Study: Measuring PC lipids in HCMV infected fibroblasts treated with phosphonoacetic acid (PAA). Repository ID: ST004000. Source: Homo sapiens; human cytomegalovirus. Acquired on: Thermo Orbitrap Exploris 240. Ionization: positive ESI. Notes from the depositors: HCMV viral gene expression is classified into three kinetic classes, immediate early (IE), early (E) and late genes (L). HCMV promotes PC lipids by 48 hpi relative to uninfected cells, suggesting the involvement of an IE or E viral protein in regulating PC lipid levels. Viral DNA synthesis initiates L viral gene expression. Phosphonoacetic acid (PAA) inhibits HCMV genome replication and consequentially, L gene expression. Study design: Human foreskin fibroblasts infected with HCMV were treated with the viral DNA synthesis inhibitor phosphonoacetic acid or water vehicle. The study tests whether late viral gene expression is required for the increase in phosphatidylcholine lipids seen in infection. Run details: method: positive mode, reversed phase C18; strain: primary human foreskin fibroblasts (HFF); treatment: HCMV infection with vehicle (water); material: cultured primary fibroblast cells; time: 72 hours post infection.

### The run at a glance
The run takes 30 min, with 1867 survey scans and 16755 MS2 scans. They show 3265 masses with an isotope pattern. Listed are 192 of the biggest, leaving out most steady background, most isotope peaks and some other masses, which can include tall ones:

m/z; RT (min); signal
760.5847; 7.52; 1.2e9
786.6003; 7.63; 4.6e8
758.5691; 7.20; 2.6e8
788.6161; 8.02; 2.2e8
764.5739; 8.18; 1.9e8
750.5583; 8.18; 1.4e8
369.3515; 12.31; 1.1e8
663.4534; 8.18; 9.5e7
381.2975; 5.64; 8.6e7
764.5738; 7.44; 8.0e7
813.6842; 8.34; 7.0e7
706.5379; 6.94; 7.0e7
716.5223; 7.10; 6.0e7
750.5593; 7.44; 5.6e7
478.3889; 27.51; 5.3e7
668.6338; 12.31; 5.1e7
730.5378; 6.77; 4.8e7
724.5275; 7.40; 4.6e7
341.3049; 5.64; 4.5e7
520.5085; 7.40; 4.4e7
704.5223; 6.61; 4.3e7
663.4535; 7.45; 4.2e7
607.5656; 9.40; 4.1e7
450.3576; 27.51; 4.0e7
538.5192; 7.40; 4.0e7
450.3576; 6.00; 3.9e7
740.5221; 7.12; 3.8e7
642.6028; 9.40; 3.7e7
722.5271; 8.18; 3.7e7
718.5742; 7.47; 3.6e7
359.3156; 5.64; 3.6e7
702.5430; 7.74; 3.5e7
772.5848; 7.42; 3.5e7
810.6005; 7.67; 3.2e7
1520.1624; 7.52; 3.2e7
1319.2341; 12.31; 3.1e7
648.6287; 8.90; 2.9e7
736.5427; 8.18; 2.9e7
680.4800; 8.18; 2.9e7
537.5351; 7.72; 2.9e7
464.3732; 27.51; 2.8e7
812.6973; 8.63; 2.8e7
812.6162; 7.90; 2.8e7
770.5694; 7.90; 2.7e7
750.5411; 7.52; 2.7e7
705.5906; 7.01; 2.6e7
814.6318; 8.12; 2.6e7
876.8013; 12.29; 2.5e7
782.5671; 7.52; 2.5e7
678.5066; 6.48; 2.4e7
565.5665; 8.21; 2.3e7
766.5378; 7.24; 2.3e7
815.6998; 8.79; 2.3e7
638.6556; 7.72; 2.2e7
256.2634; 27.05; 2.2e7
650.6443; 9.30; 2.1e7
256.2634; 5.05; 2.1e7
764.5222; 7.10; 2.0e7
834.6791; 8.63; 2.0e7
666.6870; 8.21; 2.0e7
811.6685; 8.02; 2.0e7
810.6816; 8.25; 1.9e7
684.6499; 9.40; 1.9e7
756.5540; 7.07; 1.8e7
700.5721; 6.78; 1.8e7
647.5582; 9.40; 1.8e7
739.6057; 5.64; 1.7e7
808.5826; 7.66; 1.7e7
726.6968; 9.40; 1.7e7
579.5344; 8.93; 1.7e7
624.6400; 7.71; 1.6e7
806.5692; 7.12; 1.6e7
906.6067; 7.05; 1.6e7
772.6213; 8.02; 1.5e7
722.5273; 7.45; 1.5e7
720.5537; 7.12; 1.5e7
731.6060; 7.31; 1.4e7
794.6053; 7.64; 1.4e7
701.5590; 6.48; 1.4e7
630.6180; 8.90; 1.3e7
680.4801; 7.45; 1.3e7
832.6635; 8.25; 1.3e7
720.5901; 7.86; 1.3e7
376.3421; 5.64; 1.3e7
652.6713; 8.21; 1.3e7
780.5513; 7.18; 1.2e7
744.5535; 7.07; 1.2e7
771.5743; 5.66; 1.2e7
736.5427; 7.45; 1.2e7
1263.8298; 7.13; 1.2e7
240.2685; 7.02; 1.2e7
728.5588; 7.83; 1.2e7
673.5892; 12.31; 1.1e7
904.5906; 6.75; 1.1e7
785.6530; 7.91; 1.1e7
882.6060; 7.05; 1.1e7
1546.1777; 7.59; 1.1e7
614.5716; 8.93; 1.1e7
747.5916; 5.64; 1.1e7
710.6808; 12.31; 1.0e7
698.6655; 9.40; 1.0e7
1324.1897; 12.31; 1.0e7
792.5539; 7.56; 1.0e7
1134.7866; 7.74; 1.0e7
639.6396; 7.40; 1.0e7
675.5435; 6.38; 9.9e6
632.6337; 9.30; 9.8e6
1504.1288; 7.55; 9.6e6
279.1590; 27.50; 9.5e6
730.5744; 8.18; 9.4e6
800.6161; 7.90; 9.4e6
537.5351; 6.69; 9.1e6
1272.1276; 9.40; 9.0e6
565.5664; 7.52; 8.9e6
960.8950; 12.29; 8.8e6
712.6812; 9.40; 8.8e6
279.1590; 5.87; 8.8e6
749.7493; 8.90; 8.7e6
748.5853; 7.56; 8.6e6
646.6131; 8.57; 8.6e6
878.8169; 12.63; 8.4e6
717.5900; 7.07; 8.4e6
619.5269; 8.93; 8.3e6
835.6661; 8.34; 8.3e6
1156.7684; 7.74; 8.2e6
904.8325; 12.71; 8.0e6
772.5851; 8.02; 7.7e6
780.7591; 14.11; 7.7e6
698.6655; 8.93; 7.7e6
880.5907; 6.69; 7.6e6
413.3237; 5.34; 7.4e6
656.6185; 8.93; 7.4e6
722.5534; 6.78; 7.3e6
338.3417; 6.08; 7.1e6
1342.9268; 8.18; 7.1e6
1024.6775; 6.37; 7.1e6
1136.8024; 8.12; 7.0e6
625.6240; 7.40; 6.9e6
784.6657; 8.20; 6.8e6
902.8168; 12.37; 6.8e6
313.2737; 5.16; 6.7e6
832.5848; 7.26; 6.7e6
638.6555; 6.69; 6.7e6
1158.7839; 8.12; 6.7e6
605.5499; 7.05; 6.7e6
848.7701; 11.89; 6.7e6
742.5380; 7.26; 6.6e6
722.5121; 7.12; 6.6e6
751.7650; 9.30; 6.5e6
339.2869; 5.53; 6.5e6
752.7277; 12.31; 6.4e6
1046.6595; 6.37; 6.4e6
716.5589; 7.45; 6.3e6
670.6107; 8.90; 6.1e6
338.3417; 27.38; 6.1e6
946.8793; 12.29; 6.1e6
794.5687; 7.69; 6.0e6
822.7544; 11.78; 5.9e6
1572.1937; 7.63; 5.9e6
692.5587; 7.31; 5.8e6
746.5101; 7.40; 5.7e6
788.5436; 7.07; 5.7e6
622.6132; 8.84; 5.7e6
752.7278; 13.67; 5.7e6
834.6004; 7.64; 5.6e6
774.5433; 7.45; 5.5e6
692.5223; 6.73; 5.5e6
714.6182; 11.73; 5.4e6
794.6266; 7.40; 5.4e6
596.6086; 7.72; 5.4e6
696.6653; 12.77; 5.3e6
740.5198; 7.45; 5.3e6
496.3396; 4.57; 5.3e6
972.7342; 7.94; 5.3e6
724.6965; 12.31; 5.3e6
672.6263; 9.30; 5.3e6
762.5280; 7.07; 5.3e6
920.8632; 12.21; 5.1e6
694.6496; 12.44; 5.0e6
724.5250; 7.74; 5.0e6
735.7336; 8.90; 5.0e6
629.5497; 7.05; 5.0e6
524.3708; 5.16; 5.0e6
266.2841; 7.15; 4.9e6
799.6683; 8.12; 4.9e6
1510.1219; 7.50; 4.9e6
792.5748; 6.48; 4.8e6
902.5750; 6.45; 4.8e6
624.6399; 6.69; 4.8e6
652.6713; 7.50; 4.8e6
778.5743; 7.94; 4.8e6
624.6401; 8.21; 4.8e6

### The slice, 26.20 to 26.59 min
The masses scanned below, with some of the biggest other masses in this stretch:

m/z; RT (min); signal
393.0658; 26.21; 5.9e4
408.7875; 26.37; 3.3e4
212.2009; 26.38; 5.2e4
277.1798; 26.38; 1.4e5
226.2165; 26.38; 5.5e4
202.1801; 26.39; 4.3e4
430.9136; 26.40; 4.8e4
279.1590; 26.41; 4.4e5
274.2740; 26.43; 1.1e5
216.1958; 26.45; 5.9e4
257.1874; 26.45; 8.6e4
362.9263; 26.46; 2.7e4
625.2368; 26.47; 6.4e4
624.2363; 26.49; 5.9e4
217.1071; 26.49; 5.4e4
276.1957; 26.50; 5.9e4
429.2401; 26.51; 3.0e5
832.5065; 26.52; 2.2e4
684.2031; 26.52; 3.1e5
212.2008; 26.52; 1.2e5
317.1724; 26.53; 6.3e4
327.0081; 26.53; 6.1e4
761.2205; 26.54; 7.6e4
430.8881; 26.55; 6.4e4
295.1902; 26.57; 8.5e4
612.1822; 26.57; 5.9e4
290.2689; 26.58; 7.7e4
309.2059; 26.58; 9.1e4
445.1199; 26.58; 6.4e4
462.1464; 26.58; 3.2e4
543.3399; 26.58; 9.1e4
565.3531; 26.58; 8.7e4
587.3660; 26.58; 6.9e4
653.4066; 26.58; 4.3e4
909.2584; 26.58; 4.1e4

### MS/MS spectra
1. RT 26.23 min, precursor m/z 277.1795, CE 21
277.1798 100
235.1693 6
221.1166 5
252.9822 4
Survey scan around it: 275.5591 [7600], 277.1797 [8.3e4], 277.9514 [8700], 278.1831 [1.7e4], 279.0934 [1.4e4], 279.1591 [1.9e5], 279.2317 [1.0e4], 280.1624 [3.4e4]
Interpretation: The ion is C17H25O3+. Confidence 0.92.
Peak formulas, by exact mass: 277.1798 C17H25O3+ precursor | 235.1693 C15H23O2+ loss of C2H2O | 221.1166 C13H17O3+ loss of C4H8

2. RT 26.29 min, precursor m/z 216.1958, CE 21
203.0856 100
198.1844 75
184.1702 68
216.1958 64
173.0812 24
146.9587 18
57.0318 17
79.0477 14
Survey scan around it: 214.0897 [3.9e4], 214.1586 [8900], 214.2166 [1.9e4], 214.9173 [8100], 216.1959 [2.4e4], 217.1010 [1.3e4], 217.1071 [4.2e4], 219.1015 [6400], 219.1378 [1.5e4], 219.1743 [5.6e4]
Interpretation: Likely formula C12H25NO2 ([M+H]+, ion C12H26NO2+).

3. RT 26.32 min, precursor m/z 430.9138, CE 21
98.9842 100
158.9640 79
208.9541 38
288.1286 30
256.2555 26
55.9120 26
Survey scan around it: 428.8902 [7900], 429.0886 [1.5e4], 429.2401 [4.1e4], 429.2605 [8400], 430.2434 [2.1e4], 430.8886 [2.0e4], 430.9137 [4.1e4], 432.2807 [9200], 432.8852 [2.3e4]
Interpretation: Reads as salt cluster ion. A better scan would help confirm this. Confidence 0.78.

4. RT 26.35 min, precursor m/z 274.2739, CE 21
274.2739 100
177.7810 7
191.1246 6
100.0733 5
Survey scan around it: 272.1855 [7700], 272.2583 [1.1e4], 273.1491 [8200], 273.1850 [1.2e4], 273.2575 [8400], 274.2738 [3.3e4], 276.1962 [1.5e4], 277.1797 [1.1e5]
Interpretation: Ion formula probably C16H36NO2+.

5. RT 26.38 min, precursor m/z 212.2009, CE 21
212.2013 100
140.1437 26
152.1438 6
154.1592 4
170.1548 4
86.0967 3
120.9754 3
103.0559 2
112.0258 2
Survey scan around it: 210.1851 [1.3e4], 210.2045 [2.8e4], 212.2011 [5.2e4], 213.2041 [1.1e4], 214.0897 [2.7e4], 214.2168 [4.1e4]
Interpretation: The ion is C13H26NO+. Confidence 0.98.
Peak formulas, by exact mass: 212.2013 C13H26NO+ precursor | 170.1548 C10H20NO+ loss of C3H6 | 154.1592 C10H20N+ loss of C3H6O | 152.1438 C10H18N+ loss of C3H8O | 140.1437 C9H18N+ loss of C4H8O | 86.0967 C5H12N+

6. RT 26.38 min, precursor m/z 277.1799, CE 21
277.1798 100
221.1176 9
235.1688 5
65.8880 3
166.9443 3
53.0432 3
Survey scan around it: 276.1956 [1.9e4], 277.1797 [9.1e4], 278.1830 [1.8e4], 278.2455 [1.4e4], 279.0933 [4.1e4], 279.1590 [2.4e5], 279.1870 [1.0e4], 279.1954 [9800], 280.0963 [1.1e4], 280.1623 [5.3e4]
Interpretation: The ion is C17H25O3+. Confidence 0.98.
Peak formulas, by exact mass: 277.1798 C17H25O3+ precursor | 235.1688 C15H23O2+ loss of C2H2O | 221.1176 C13H17O3+ loss of C4H8

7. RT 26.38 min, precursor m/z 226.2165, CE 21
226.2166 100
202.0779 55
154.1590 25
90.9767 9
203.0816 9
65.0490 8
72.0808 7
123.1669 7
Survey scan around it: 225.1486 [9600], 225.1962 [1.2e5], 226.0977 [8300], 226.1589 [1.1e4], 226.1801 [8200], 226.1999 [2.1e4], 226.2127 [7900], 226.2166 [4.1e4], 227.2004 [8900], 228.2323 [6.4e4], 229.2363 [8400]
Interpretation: The ion is C14H28NO+. A better scan would help confirm this. The spectrum may be mixed.

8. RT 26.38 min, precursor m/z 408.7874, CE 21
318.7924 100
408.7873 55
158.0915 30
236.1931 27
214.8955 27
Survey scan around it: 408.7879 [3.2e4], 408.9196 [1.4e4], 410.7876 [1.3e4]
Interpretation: Reads as inorganic or metal-containing ion. A better scan would help confirm this. Confidence 0.78.

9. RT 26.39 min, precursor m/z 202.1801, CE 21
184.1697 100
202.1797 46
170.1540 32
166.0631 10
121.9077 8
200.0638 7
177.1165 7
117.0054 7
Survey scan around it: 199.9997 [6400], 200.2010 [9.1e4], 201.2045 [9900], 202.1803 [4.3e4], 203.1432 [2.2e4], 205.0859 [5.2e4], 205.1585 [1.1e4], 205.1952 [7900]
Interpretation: The ion is C11H24NO2+. Confidence 1.00.
Peak formulas, by exact mass: 202.1797 C11H24NO2+ precursor | 184.1697 C11H22NO+ loss of H2O | 170.1540 C10H20NO+ loss of CH4O

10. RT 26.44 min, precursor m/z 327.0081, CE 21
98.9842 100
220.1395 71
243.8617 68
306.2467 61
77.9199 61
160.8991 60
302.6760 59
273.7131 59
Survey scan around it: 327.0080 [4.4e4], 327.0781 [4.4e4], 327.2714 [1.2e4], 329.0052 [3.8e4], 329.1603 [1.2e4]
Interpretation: Ion formula probably C9H19Cl3O4P+. A better scan would help confirm this. The spectrum may be mixed.

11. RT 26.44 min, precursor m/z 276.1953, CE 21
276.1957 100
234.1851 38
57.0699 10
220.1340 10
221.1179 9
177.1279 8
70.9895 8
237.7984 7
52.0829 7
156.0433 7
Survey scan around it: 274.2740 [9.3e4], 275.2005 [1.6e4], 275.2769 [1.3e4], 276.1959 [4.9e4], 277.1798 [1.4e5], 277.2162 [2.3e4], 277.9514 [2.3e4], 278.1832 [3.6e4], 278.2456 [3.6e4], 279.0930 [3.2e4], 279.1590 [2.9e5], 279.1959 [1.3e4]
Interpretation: Ion formula probably C17H26NO2+. Confidence 0.51.
Peak formulas, by exact mass: 276.1957 C17H26NO2+ precursor | 234.1851 C15H24NO+ loss of C2H2O | 220.1340 C13H18NO2+ loss of C4H8 | 177.1279 C12H17O+ loss of C5H9NO | 57.0699 C4H9+

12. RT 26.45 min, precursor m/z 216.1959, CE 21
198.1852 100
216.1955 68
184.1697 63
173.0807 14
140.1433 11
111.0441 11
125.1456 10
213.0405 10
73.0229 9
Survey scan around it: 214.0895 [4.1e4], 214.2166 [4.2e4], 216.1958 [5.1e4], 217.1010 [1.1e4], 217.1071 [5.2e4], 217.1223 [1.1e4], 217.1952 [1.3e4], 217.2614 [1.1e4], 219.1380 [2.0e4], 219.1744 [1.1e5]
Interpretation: Likely formula C12H25NO2 ([M+H]+, ion C12H26NO2+). Confidence 0.88.
Peak formulas, by exact mass: 216.1955 C12H26NO2+ precursor | 198.1852 C12H24NO+ loss of H2O | 184.1697 C11H22NO+ loss of CH4O | 140.1433 C9H18N+ loss of C3H8O2

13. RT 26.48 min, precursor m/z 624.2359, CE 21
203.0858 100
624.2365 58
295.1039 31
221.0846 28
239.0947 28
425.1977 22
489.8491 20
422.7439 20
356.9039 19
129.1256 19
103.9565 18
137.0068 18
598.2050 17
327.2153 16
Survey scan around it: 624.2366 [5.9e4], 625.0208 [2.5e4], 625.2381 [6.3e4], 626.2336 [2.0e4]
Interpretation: Unknown.

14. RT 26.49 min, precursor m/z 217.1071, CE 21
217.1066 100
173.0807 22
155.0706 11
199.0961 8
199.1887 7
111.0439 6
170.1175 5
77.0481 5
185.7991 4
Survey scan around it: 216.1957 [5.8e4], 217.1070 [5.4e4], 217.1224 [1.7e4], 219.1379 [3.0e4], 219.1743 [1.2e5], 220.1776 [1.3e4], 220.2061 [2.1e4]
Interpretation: Ion formula probably C10H17O5+. Confidence 0.51.
Peak formulas, by exact mass: 217.1066 C10H17O5+ precursor | 199.0961 C10H15O4+ loss of H2O | 173.0807 C8H13O4+ loss of C2H4O | 155.0706 C8H11O3+ loss of C2H6O2 | 111.0439 C6H7O2+
Ranked candidates for C10H18O6 [M+H-H2O]+: 14% 6-[2-(2-hydroxyethoxy)ethoxy]-6-oxohexanoic acid, O=C(O)CCCCC(=O)OCCOCCO | 86% something else

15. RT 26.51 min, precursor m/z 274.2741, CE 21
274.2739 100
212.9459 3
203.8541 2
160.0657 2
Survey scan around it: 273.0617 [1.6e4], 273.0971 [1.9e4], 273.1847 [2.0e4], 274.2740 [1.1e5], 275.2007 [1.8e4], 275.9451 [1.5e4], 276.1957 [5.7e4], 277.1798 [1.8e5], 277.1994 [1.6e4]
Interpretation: Ion formula probably C16H36NO2+.

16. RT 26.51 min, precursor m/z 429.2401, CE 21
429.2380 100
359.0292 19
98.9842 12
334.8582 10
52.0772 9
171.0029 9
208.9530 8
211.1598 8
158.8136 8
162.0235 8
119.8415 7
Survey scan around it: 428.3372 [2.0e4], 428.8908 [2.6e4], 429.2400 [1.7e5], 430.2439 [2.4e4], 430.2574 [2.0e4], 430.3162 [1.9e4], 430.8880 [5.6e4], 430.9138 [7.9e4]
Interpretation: Reads as siloxane background ion. A better scan would help confirm this. Confidence 0.93.

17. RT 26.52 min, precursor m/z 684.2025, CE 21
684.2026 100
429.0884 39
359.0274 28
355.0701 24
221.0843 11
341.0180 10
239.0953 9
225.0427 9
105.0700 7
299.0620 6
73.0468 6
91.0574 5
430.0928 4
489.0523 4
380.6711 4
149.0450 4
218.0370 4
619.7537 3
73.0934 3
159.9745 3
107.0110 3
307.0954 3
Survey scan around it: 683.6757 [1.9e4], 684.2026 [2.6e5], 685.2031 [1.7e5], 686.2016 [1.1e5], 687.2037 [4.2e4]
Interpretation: Reads as siloxane background ion. Confidence 0.95.

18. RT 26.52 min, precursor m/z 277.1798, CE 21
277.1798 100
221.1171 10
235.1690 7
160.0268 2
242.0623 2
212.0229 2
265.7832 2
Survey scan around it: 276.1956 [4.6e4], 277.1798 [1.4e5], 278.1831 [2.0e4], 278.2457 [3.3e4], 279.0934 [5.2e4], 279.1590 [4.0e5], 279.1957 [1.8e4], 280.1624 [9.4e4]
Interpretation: The ion is C17H25O3+. Confidence 0.91.
Peak formulas, by exact mass: 277.1798 C17H25O3+ precursor | 235.1690 C15H23O2+ loss of C2H2O | 221.1171 C13H17O3+ loss of C4H8

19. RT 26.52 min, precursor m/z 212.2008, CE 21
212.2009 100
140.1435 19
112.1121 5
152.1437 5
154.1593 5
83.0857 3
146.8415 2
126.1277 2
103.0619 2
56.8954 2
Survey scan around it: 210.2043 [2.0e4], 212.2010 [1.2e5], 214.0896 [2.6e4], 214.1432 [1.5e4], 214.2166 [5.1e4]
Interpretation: The ion is C13H26NO+. Confidence 0.99.
Peak formulas, by exact mass: 212.2009 C13H26NO+ precursor | 154.1593 C10H20N+ loss of C3H6O | 152.1437 C10H18N+ loss of C3H8O | 140.1435 C9H18N+ loss of C4H8O | 126.1277 C8H16N+ loss of C5H10O | 112.1121 C7H14N+ | 83.0857 C6H11+

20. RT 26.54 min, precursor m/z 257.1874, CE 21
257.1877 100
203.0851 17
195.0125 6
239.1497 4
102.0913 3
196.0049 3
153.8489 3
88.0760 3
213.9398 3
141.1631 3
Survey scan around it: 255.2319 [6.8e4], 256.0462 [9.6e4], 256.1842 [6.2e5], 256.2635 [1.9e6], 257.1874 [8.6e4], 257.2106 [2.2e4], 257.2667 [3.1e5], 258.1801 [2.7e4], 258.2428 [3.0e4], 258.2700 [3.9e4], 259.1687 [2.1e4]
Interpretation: Unknown. The spectrum may be mixed.

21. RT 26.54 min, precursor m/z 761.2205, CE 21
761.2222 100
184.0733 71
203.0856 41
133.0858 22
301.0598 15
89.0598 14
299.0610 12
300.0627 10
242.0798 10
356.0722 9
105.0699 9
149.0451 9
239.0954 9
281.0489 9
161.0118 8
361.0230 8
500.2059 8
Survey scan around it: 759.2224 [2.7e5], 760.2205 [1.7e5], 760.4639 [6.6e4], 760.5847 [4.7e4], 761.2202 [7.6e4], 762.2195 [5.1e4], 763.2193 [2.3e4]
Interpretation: Unknown.

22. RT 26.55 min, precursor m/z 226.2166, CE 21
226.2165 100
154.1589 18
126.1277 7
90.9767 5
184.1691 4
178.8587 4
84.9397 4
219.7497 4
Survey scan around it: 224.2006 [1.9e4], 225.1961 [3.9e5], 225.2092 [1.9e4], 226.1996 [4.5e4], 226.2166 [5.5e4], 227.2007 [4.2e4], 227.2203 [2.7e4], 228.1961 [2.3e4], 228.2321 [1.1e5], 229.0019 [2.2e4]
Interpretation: Precursor loses C3H6 to 184.1691.

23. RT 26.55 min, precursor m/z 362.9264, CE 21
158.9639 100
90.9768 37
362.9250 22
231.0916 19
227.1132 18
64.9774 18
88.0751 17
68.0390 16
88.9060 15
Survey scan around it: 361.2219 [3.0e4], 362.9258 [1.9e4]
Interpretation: Reads as salt cluster ion. Confidence 0.96.

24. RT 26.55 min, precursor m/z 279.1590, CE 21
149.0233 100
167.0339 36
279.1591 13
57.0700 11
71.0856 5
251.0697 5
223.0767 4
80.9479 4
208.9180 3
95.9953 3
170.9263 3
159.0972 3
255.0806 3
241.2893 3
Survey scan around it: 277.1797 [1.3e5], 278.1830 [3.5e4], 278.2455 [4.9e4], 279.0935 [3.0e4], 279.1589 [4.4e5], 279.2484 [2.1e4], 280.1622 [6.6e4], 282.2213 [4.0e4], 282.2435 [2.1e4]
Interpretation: [M+H]+ of C16H22O4; best candidate, uncertain: MEHP, CCCCC(CC)COC(=O)c1ccccc1C(=O)O. Confidence 0.66. Likely class: Benzene and substituted derivatives.
Peak formulas, by exact mass: 279.1591 C16H23O4+ precursor | 167.0339 C8H7O4+ | 149.0233 C8H5O3+ | 71.0856 C5H11+ | 57.0700 C4H9+
Ranked candidates for C16H22O4 [M+H]+: 66% MEHP, CCCCC(CC)COC(=O)c1ccccc1C(=O)O | 4% Octyl hydrogen phthalate, CCCCCCCCOC(=O)c1ccccc1C(=O)O | 30% something else

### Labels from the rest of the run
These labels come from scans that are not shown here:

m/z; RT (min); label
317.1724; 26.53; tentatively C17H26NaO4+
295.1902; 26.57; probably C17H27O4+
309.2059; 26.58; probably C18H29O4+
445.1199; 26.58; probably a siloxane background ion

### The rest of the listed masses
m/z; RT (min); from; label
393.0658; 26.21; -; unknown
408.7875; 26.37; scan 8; probably an inorganic or metal-containing ion
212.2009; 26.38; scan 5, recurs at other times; C13H26NO+ (perhaps background, or a peak's tail)
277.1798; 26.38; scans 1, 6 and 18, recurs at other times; C17H25O3+ (perhaps background, or a peak's tail)
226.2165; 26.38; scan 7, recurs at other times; probably C14H28NO+ (the spectrum may be mixed) (perhaps background, or a peak's tail)
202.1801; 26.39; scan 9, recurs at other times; C11H24NO2+ (perhaps background, or a peak's tail)
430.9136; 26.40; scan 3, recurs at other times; probably a salt cluster ion (perhaps background, or a peak's tail)
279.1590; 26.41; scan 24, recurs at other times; tentatively MEHP, C16H22O4 [M+H]+, usually a lab contaminant (perhaps background, or a peak's tail)
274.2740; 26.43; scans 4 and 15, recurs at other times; tentatively C16H36NO2+ (perhaps background, or a peak's tail)
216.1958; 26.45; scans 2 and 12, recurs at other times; probably C12H25NO2 [M+H]+ (perhaps background, or a peak's tail)
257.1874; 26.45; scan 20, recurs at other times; unknown (perhaps background, or a peak's tail)
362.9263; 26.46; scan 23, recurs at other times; probably a salt cluster ion (perhaps background, or a peak's tail)
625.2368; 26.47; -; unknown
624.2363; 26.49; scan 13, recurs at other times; unknown (perhaps background, or a peak's tail)
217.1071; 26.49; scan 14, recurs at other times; tentatively C10H17O5+ (perhaps background, or a peak's tail)
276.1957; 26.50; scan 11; tentatively C17H26NO2+
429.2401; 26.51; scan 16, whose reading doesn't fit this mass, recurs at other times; unknown (perhaps background, or a peak's tail)
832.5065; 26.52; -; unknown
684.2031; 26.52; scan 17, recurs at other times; probably a siloxane background ion (perhaps background, or a peak's tail)
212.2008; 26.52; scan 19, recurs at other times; C13H26NO+ (perhaps background, or a peak's tail)
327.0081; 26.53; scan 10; tentatively C9H19Cl3O4P+ (the spectrum may be mixed)
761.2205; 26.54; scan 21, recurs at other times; unknown (perhaps background, or a peak's tail)
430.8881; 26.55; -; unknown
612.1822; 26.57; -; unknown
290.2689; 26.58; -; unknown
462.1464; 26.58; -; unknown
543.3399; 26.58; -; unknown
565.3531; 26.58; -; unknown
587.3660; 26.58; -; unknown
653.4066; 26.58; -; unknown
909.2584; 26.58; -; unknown